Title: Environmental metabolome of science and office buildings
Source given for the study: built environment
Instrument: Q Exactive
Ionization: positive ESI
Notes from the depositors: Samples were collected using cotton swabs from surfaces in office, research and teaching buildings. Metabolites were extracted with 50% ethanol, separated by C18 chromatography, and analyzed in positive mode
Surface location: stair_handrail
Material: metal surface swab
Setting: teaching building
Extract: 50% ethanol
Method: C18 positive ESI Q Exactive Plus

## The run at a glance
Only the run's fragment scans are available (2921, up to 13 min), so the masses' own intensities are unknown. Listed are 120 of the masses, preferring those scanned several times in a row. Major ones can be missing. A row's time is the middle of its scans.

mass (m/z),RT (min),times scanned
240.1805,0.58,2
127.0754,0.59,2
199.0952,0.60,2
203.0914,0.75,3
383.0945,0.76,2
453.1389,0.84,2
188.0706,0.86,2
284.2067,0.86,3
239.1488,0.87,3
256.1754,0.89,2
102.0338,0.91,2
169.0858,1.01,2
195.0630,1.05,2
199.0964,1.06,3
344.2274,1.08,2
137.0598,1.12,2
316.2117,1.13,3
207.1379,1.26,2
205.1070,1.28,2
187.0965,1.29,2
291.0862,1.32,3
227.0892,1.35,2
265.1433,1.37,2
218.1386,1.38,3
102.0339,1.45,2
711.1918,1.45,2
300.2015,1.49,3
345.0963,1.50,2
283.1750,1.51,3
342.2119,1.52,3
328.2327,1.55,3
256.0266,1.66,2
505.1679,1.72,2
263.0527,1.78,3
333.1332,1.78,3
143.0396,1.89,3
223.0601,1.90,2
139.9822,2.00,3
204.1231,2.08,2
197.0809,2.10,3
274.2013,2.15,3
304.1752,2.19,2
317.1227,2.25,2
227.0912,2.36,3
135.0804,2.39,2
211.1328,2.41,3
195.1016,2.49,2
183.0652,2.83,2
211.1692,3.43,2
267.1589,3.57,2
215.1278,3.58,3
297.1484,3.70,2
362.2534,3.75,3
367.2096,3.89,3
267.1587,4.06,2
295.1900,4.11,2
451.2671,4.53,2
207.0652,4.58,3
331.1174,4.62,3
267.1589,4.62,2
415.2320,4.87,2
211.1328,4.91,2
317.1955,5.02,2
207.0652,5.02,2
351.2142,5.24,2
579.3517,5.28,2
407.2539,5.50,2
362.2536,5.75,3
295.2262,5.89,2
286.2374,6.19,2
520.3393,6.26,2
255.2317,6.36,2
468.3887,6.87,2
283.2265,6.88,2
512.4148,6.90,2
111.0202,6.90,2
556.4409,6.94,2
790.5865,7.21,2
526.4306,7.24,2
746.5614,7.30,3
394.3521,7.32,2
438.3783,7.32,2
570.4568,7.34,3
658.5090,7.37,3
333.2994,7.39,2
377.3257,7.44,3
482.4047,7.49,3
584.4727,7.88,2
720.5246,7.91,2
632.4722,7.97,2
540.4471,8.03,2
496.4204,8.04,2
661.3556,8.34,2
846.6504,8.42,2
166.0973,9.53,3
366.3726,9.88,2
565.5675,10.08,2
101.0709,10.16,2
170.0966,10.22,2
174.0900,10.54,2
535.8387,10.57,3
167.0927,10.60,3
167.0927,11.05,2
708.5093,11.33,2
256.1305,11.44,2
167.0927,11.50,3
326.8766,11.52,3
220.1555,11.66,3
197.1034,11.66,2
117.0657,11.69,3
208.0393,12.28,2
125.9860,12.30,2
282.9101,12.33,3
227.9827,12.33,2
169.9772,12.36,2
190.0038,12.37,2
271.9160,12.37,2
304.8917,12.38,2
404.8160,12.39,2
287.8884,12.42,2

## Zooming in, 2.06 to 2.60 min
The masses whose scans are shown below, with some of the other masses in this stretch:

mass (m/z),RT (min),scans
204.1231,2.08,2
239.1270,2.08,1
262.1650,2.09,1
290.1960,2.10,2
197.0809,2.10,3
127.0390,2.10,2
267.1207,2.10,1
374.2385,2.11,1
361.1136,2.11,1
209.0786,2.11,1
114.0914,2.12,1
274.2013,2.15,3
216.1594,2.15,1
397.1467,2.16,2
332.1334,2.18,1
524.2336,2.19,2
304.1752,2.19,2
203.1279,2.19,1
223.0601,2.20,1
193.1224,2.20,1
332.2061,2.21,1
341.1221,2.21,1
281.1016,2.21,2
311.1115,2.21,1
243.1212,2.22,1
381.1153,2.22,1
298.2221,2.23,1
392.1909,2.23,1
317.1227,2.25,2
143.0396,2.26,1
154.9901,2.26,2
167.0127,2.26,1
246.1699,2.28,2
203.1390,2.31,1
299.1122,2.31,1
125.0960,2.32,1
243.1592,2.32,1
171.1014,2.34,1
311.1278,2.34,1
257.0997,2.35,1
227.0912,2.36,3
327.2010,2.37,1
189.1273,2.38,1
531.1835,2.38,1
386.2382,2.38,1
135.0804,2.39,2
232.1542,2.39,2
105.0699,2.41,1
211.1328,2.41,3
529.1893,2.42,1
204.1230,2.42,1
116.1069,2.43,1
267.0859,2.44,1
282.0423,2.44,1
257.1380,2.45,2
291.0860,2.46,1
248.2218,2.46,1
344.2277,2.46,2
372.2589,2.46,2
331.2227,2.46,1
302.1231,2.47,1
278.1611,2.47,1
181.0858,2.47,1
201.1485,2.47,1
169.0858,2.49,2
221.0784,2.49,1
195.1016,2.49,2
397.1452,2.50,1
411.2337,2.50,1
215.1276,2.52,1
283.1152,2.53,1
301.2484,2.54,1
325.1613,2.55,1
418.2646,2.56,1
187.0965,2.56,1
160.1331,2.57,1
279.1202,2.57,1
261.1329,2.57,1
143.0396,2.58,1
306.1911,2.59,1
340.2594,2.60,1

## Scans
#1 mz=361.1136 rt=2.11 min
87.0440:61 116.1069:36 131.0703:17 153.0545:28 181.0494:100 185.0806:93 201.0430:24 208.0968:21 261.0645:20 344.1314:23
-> Ion formula probably C15H21O10+. This scan alone may not settle the call. Estimated probability 0.82.
Peak formulas, by exact mass:
- 185.0806: C9H13O4+
- 181.0494: C9H9O4+
- 153.0545: C8H9O3+
- 131.0703: C6H11O3+
- 87.0440: C4H7O2+

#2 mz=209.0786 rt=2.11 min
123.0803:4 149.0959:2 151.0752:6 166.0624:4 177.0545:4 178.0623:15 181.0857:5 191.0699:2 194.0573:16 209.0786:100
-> Small ions: 123.0803 C8H11O+.

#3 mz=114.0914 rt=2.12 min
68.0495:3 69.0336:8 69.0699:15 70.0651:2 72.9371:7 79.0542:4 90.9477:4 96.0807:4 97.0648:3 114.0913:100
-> The ion is C6H12NO+. Estimated probability 1.00.
Peak formulas, by exact mass:
- 114.0913: precursor
- 97.0648: C6H9O+
- 96.0807: C6H10N+
- 79.0542: C6H7+
- 70.0651: C4H8N+
- 69.0699: C5H9+
- 69.0336: C4H5O+
- 68.0495: C4H6N+

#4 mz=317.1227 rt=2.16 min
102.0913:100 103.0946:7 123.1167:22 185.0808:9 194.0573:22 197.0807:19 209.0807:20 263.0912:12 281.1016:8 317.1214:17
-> Ion C14H21O8+, likely [M+H]+ of C14H20O8; structure open.

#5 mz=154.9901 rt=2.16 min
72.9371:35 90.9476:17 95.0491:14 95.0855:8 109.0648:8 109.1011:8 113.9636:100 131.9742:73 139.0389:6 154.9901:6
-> Likely inorganic or metal-containing ion. Estimated probability 0.80.

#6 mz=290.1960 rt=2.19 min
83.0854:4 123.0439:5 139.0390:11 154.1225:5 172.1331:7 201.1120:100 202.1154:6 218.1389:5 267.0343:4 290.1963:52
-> Ion formula probably C14H28NO5+. Estimated probability 0.73.
Peak formulas, by exact mass:
- 290.1963: precursor
- 218.1389: C10H20NO4+
- 201.1120: C10H17O4+
- 172.1331: C9H18NO2+
- 154.1225: C9H16NO+
- 139.0390: C7H7O3+
- 123.0439: C7H7O2+
- 83.0854: C6H11+

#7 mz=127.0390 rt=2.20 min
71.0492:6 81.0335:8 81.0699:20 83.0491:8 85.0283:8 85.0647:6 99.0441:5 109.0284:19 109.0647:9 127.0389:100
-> The ion is C6H7O3+. Estimated probability 1.00.
Peak formulas, by exact mass:
- 127.0389: precursor
- 109.0284: C6H5O2+
- 99.0441: C5H7O2+
- 85.0283: C4H5O2+
- 83.0491: C5H7O+
- 81.0335: C5H5O+
- 71.0492: C4H7O+

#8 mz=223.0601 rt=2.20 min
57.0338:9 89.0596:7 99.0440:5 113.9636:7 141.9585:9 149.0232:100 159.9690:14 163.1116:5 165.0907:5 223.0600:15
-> Ion formula probably C11H11O5+. Estimated probability 0.65.
Peak formulas, by exact mass:
- 223.0600: precursor
- 149.0232: C8H5O3+
- 99.0440: C5H7O2+
- 57.0338: C3H5O+

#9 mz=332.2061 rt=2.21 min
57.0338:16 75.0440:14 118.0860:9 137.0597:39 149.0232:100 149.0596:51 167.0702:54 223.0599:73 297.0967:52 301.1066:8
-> Ion formula probably C16H30NO6+. Estimated probability 0.51.
Peak formulas, by exact mass:
- 167.0702: C9H11O3+
- 149.0596: C9H9O2+
- 149.0232: C8H5O3+
- 137.0597: C8H9O2+
- 118.0860: C5H12NO2+
- 75.0440: C3H7O2+
- 57.0338: C3H5O+

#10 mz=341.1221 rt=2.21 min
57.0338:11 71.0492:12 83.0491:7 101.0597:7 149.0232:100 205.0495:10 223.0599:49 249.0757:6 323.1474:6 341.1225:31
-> Ion formula probably C16H21O8+. Estimated probability 0.51.
Peak formulas, by exact mass:
- 341.1225: precursor
- 249.0757: C13H13O5+
- 223.0599: C11H11O5+
- 205.0495: C11H9O4+
- 149.0232: C8H5O3+
- 101.0597: C5H9O2+
- 83.0491: C5H7O+
- 71.0492: C4H7O+
- 57.0338: C3H5O+

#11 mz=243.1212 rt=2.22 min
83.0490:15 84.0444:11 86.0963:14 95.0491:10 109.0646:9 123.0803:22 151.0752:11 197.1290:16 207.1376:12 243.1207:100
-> Small ions: 123.0803 C8H11O+, 109.0646 C7H9O+, 95.0491 C6H7O+, 86.0963 C5H12N+, 84.0444 C4H6NO+, 83.0490 C5H7O+. Commonly read as 86.0963 (leucine or isoleucine immonium), 84.0444 (glutamate or glutamine fragment), though other structures fit.

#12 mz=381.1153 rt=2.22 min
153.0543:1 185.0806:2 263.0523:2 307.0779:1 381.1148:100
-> Ion C16H22NaO9+, likely [M+Na]+ of C16H22O9; structure open. Estimated probability 0.78.
Structure candidates for C16H22O9 [M+Na]+, most likely first:
- 0.13 O=C(OCC(O)CO)c1ccccc1C(=O)OCC(CO)(CO)CO
- 0.87 something else
Peak formulas, by exact mass:
- 381.1148: precursor
- 307.0779: C13H16NaO7+
- 263.0523: C11H12NaO6+
- 185.0806: C9H13O4+
- 153.0543: C8H9O3+

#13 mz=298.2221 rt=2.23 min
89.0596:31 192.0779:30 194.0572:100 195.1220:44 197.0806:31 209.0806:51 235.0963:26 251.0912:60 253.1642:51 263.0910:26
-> The ion is C13H32NO6+. This scan alone may not settle the call. Some main peaks are unassigned, so the spectrum may be mixed.

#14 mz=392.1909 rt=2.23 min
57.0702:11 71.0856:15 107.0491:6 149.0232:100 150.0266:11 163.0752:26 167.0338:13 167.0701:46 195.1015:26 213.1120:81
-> Tentatively Dihydrosyringin, COc1cc(CCCO)cc(OC)c1OC1OC(CO)C(O)C(O)C1O or a related isomer (C17H26O9, [M+NH4]+). Estimated probability 0.52.
Structure candidates for C17H26O9 [M+NH4]+, most likely first:
- 0.34 Dihydrosyringin, COc1cc(CCCO)cc(OC)c1OC1OC(CO)C(O)C(O)C1O
- 0.66 something else
Peak formulas, by exact mass:
- 213.1120: C11H17O4+
- 195.1015: C11H15O3+
- 167.0701: C9H11O3+
- 167.0338: C8H7O4+
- 163.0752: C10H11O2+
- 149.0232: C8H5O3+
- 107.0491: C7H7O+
- 71.0856: C5H11+
- 57.0702: C4H9+

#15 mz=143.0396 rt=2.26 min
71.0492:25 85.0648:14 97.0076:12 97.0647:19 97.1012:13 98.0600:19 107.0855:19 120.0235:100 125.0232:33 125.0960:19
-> Small ions: 98.0600 C5H8NO+, 97.0647 C6H9O+, 71.0492 C4H7O+.

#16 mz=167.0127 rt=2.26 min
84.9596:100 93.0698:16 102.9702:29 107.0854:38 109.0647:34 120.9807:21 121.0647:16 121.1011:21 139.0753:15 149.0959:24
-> Likely inorganic or metal-containing ion. This scan alone may not settle the call. Estimated probability 0.78.

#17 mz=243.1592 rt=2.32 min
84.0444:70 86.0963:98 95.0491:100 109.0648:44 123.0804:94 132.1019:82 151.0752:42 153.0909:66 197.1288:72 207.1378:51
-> Precursor loses 2 H2O to 207.1378. Small ions: 123.0804 C8H11O+, 109.0648 C7H9O+, 95.0491 C6H7O+, 86.0963 C5H12N+. Commonly read as 86.0963 (leucine or isoleucine immonium), though other structures fit.

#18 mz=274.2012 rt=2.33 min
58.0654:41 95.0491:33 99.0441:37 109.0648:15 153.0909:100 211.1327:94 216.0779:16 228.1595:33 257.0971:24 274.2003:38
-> Ion formula probably C14H28NO4+. Estimated probability 0.81.
Peak formulas, by exact mass:
- 274.2003: precursor
- 228.1595: C12H22NO3+
- 211.1327: C12H19O3+
- 109.0648: C7H9O+
- 99.0441: C5H7O2+
- 95.0491: C6H7O+

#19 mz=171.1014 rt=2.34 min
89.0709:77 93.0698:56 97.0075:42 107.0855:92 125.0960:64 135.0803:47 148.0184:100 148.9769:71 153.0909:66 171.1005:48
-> Ion C9H15O3+, likely [M+H]+ of C9H14O3; structure open. Estimated probability 0.87.
Peak formulas, by exact mass:
- 171.1005: precursor
- 153.0909: C9H13O2+
- 135.0803: C9H11O+
- 125.0960: C8H13O+
- 107.0855: C8H11+
- 93.0698: C7H9+

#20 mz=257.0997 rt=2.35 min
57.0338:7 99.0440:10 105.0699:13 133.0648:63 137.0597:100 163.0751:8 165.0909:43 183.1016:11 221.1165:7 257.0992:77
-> Ion formula probably C10H18NaO6+. Another ion of the same compound would help confirm this. Estimated probability 0.79.
Peak formulas, by exact mass:
- 257.0992: precursor
- 183.1016: C10H15O3+
- 165.0909: C10H13O2+
- 163.0751: C10H11O2+
- 137.0597: C8H9O2+
- 133.0648: C9H9O+
- 105.0699: C8H9+
- 99.0440: C5H7O2+
- 57.0338: C3H5O+

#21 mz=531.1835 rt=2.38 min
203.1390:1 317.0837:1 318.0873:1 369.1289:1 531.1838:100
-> Ion formula probably C25H32NaO11+. This scan alone may not settle the call.

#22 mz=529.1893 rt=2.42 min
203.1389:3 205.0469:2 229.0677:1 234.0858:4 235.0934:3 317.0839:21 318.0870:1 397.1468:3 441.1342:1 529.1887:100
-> Ion C22H34NaO13+, likely [M+Na]+ of C22H34O13; structure open. Estimated probability 0.93.
Peak formulas, by exact mass:
- 529.1887: precursor
- 397.1468: C17H26NaO9+
- 317.0839: C11H18NaO9+
- 235.0934: C11H16NaO4+
- 234.0858: C11H15NaO4+•
- 229.0677: C8H14NaO6+
- 205.0469: C9H10NaO4+

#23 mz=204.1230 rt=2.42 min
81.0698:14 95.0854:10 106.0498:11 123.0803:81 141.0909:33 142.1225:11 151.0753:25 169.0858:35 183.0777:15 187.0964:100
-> The ion is C9H18NO4+. Estimated probability 1.00.
Peak formulas, by exact mass:
- 187.0964: C9H15O4+
- 169.0858: C9H13O3+
- 151.0753: C9H11O2+
- 141.0909: C8H13O2+
- 123.0803: C8H11O+
- 95.0854: C7H11+
- 81.0698: C6H9+

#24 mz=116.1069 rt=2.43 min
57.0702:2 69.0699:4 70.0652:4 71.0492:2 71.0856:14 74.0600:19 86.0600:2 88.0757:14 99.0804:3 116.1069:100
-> The ion is C6H14NO+. Estimated probability 1.00. Class: Fatty Acyls.
Peak formulas, by exact mass:
- 116.1069: precursor
- 99.0804: C6H11O+
- 88.0757: C4H10NO+
- 86.0600: C4H8NO+
- 74.0600: C3H8NO+
- 71.0856: C5H11+
- 71.0492: C4H7O+
- 70.0652: C4H8N+
- 69.0699: C5H9+
- 57.0702: C4H9+

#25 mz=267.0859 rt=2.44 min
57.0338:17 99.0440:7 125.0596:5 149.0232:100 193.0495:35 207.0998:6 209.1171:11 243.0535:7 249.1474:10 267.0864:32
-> Ion C13H15O6+, likely [M+H]+ of C13H14O6; structure open. Estimated probability 0.79.
Structure candidates for C13H14O6 [M+H]+, most likely first:
- 0.35 O=C(OCCO)c1ccccc1C(=O)OCC1CO1
- 0.65 something else
Peak formulas, by exact mass:
- 267.0864: precursor
- 193.0495: C10H9O4+
- 149.0232: C8H5O3+
- 125.0596: C7H9O2+
- 99.0440: C5H7O2+
- 57.0338: C3H5O+

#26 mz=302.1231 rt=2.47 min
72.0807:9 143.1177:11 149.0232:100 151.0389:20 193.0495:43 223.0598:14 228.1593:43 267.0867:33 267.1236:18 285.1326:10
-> Ion C13H20NO7+, likely [M+NH4]+ of C13H16O7; structure open. Estimated probability 0.97.
Structure candidates for C13H16O7 [M+NH4]+, most likely first:
- 0.13 O=C(OCCO)c1ccc(C(=O)OCC(O)CO)cc1
- 0.87 something else
Peak formulas, by exact mass:
- 267.0867: C13H15O6+
- 223.0598: C11H11O5+
- 193.0495: C10H9O4+
- 151.0389: C8H7O3+
- 149.0232: C8H5O3+

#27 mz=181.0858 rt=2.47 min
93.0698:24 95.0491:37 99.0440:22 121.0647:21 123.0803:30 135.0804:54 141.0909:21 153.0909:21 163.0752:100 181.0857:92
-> The ion is C10H13O3+. Estimated probability 1.00.
Peak formulas, by exact mass:
- 181.0857: precursor
- 163.0752: C10H11O2+
- 153.0909: C9H13O2+
- 135.0804: C9H11O+
- 123.0803: C8H11O+
- 121.0647: C8H9O+
- 99.0440: C5H7O2+
- 95.0491: C6H7O+
- 93.0698: C7H9+

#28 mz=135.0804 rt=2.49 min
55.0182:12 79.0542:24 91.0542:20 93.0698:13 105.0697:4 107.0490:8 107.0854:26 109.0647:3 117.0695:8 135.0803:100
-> Appears at about the same time as scan 19, and together they fit one molecule, C9H14O3, as [M+H]+ there and [M+H-2H2O]+ here. The ion is then C9H11O+.
Peak formulas, by exact mass:
- 135.0803: precursor
- 117.0695: C9H9+
- 109.0647: C7H9O+
- 107.0854: C8H11+
- 107.0490: C7H7O+
- 105.0697: C8H9+
- 93.0698: C7H9+
- 91.0542: C7H7+
- 79.0542: C6H7+
- 55.0182: C3H3O+

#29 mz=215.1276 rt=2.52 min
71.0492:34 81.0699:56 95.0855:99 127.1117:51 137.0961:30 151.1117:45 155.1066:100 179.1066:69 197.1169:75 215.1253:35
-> The ion is C11H19O4+. Estimated probability 1.00.
Peak formulas, by exact mass:
- 215.1253: precursor
- 197.1169: C11H17O3+
- 179.1066: C11H15O2+
- 155.1066: C9H15O2+
- 151.1117: C10H15O+
- 137.0961: C9H13O+
- 127.1117: C8H15O+
- 95.0855: C7H11+
- 81.0699: C6H9+
- 71.0492: C4H7O+

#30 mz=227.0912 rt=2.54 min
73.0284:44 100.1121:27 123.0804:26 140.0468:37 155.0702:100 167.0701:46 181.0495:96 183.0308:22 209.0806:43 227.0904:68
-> Ion C11H15O5+, likely [M+H]+ of C11H14O5; structure open. Estimated probability 0.92. Class: Organooxygen compounds.
Structure candidates for C11H14O5 [M+H]+, most likely first:
- 0.44 COc1cc(C(=O)CCO)cc(OC)c1O
- 0.03 COc1cc(C(=O)CCO)cc(CO)c1O
- 0.53 something else
Peak formulas, by exact mass:
- 227.0904: precursor
- 209.0806: C11H13O4+
- 181.0495: C9H9O4+
- 167.0701: C9H11O3+
- 155.0702: C8H11O3+
- 140.0468: C7H8O3+•
- 123.0804: C8H11O+
- 73.0284: C3H5O2+

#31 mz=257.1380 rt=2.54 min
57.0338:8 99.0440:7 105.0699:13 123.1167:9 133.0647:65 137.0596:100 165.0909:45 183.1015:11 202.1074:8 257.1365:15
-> Ion C13H21O5+, likely [M+H]+ of C13H20O5; structure open. Estimated probability 0.96.
Structure candidates for C13H20O5 [M+H]+, most likely first:
- 0.18 2-[4-(3-Hydroxypropyl)-2-methoxyphenoxy]-1,3-propanediol, COc1cc(CCCO)ccc1OC(CO)CO
- 0.82 something else
Peak formulas, by exact mass:
- 257.1365: precursor
- 183.1015: C10H15O3+
- 165.0909: C10H13O2+
- 137.0596: C8H9O2+
- 133.0647: C9H9O+
- 123.1167: C9H15+
- 105.0699: C8H9+
- 99.0440: C5H7O2+
- 57.0338: C3H5O+

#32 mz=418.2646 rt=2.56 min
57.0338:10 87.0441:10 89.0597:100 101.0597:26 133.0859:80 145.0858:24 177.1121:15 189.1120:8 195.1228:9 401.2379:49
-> Ion C17H40NO10+, likely [M+NH4]+ of C17H36O10; structure open. Estimated probability 1.00. Class: Glycerolipids.
Structure candidates for C17H36O10 [M+NH4]+, most likely first:
- 0.08 OCCOCCOCCOCCOCCOCC(O)COCCOCCO (in silico)
- 0.07 OCCOCCOCCOCCOCC(O)COCCOCCOCCO (in silico)
- 0.85 something else
Peak formulas, by exact mass:
- 401.2379: C17H37O10+
- 195.1228: C8H19O5+
- 189.1120: C9H17O4+
- 177.1121: C8H17O4+
- 145.0858: C7H13O3+
- 133.0859: C6H13O3+
- 101.0597: C5H9O2+
- 89.0597: C4H9O2+
- 87.0441: C4H7O2+
- 57.0338: C3H5O+

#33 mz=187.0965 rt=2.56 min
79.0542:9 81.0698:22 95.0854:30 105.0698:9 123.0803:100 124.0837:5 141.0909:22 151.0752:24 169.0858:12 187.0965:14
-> The ion is C9H15O4+. Estimated probability 1.00.
Peak formulas, by exact mass:
- 187.0965: precursor
- 169.0858: C9H13O3+
- 151.0752: C9H11O2+
- 141.0909: C8H13O2+
- 123.0803: C8H11O+
- 105.0698: C8H9+
- 95.0854: C7H11+
- 81.0698: C6H9+
- 79.0542: C6H7+

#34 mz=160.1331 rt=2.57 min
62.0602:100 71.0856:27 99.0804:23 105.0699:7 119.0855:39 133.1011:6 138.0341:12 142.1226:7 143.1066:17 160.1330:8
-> The ion is C8H18NO2+. Estimated probability 1.00.
Peak formulas, by exact mass:
- 160.1330: precursor
- 143.1066: C8H15O2+
- 142.1226: C8H16NO+
- 99.0804: C6H11O+
- 71.0856: C5H11+
- 62.0602: C2H8NO+

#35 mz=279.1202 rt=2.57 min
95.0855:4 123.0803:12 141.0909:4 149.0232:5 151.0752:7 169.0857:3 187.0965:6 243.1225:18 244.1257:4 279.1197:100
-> Ion C13H20NaO5+, likely [M+Na]+ of C13H20O5; structure open. Estimated probability 0.91.
Peak formulas, by exact mass:
- 279.1197: precursor
- 243.1225: C12H19O5+
- 187.0965: C9H15O4+
- 169.0857: C9H13O3+
- 151.0752: C9H11O2+
- 149.0232: C8H5O3+
- 141.0909: C8H13O2+
- 123.0803: C8H11O+
- 95.0855: C7H11+

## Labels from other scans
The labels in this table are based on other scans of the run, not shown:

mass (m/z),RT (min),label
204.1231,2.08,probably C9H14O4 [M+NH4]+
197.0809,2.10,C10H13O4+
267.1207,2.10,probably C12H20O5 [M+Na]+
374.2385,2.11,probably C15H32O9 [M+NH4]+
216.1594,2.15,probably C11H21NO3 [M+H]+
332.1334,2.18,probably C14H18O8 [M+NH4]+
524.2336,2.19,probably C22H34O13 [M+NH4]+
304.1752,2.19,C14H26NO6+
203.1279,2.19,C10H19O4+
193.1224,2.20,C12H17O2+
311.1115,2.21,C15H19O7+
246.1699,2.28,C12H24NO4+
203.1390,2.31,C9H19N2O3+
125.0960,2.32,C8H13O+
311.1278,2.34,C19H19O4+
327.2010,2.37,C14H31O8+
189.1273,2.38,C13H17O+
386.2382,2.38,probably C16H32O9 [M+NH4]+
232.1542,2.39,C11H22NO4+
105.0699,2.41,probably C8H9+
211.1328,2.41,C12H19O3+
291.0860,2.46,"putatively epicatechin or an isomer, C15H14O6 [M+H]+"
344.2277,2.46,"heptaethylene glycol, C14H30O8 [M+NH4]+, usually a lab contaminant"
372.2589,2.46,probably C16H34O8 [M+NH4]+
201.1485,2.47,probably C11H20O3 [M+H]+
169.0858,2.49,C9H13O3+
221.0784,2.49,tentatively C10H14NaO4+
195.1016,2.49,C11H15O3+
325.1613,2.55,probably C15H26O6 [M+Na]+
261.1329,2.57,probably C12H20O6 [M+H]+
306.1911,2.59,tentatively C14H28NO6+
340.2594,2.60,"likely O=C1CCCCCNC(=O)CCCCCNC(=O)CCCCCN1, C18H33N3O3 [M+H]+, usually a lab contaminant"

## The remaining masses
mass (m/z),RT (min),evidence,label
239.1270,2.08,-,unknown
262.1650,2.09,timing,probably [M+NH4]+ of the molecule that gives 267.1207 (C12H20O5)
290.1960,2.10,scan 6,tentatively C14H28NO5+
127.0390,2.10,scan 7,C6H7O3+
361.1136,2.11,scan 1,tentatively C15H21O10+
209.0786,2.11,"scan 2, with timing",probably [M+Na]+ of the molecule that gives 204.1231 (C9H14O4)
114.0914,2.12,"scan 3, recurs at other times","C6H12NO+ (perhaps background, or a peak's tail)"
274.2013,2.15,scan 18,tentatively C14H28NO4+
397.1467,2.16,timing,probably [M+Na]+ of the molecule that gives 392.1909 (tentatively Dihydrosyringin or an isomer)
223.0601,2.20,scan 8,tentatively C11H11O5+
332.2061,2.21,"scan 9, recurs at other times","tentatively C16H30NO6+ (perhaps background, or a peak's tail)"
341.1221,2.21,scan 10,tentatively C16H21O8+
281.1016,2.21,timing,probably [M+H-2H2O]+ of the molecule that gives 317.1227 (C14H20O8)
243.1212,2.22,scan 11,unknown
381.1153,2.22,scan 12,probably C16H22O9 [M+Na]+
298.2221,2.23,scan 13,probably C13H32NO6+ (the spectrum may be mixed)
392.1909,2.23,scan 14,"tentatively Dihydrosyringin or an isomer, C17H26O9 [M+NH4]+"
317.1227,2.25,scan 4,probably C14H20O8 [M+H]+
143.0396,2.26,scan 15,unknown
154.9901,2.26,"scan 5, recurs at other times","probably an inorganic or metal-containing ion (perhaps background, or a peak's tail)"
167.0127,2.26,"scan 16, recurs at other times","probably an inorganic or metal-containing ion (perhaps background, or a peak's tail)"
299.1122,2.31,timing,probably [M+H-H2O]+ of the molecule that gives 317.1227 (C14H20O8)
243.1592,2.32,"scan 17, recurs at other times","unknown (perhaps background, or a peak's tail)"
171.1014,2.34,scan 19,probably C9H14O3 [M+H]+
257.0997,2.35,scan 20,tentatively C10H18NaO6+
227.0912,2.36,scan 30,probably C11H14O5 [M+H]+
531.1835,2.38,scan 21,tentatively C25H32NaO11+
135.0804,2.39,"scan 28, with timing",probably [M+H-2H2O]+ of the molecule that gives 171.1014 (C9H14O3)
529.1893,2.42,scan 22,probably C22H34O13 [M+Na]+
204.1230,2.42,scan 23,C9H18NO4+
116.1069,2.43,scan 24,C6H14NO+
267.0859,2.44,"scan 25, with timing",probably [M+H-H2O]+ of the molecule that gives 302.1231 (C13H16O7)
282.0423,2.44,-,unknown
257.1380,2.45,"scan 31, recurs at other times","probably C13H20O5 [M+H]+ (perhaps background, or a peak's tail)"
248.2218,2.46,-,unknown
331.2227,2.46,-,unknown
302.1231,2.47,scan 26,probably C13H16O7 [M+NH4]+
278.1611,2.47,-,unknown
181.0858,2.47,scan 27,C10H13O3+
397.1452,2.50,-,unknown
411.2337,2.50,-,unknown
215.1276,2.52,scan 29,C11H19O4+
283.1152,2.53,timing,probably [M+Na]+ of the molecule that gives 261.1329 (C12H20O6)
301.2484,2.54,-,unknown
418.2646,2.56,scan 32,probably C17H36O10 [M+NH4]+
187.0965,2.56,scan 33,C9H15O4+
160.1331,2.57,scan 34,C8H18NO2+
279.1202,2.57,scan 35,probably C13H20O5 [M+Na]+
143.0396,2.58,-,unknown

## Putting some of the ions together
- At 2.08 min, 2 masses probably come from one molecule, C9H14O4: 204.1231 [M+NH4]+ and 209.0786 [M+Na]+.
- At 2.10 min, 2 masses probably come from one molecule, C12H20O5: 267.1207 [M+Na]+ and 262.1650 [M+NH4]+.
- At 2.23 min, 2 masses probably come from one molecule, tentatively Dihydrosyringin or an isomer (C17H26O9): 392.1909 [M+NH4]+ and 397.1467 [M+Na]+.
- At 2.25 min, 3 masses probably come from one molecule, C14H20O8: 317.1227 [M+H]+, 299.1122 [M+H-H2O]+ and 281.1016 [M+H-2H2O]+.
- At 2.34 min, 2 masses probably come from one molecule, C9H14O3: 171.1014 [M+H]+ and 135.0804 [M+H-2H2O]+.
- At 2.47 min, 2 masses probably come from one molecule, C13H16O7: 302.1231 [M+NH4]+ and 267.0859 [M+H-H2O]+.
- At 2.57 min, 2 masses probably come from one molecule, C12H20O6: 261.1329 [M+H]+ and 283.1152 [M+Na]+.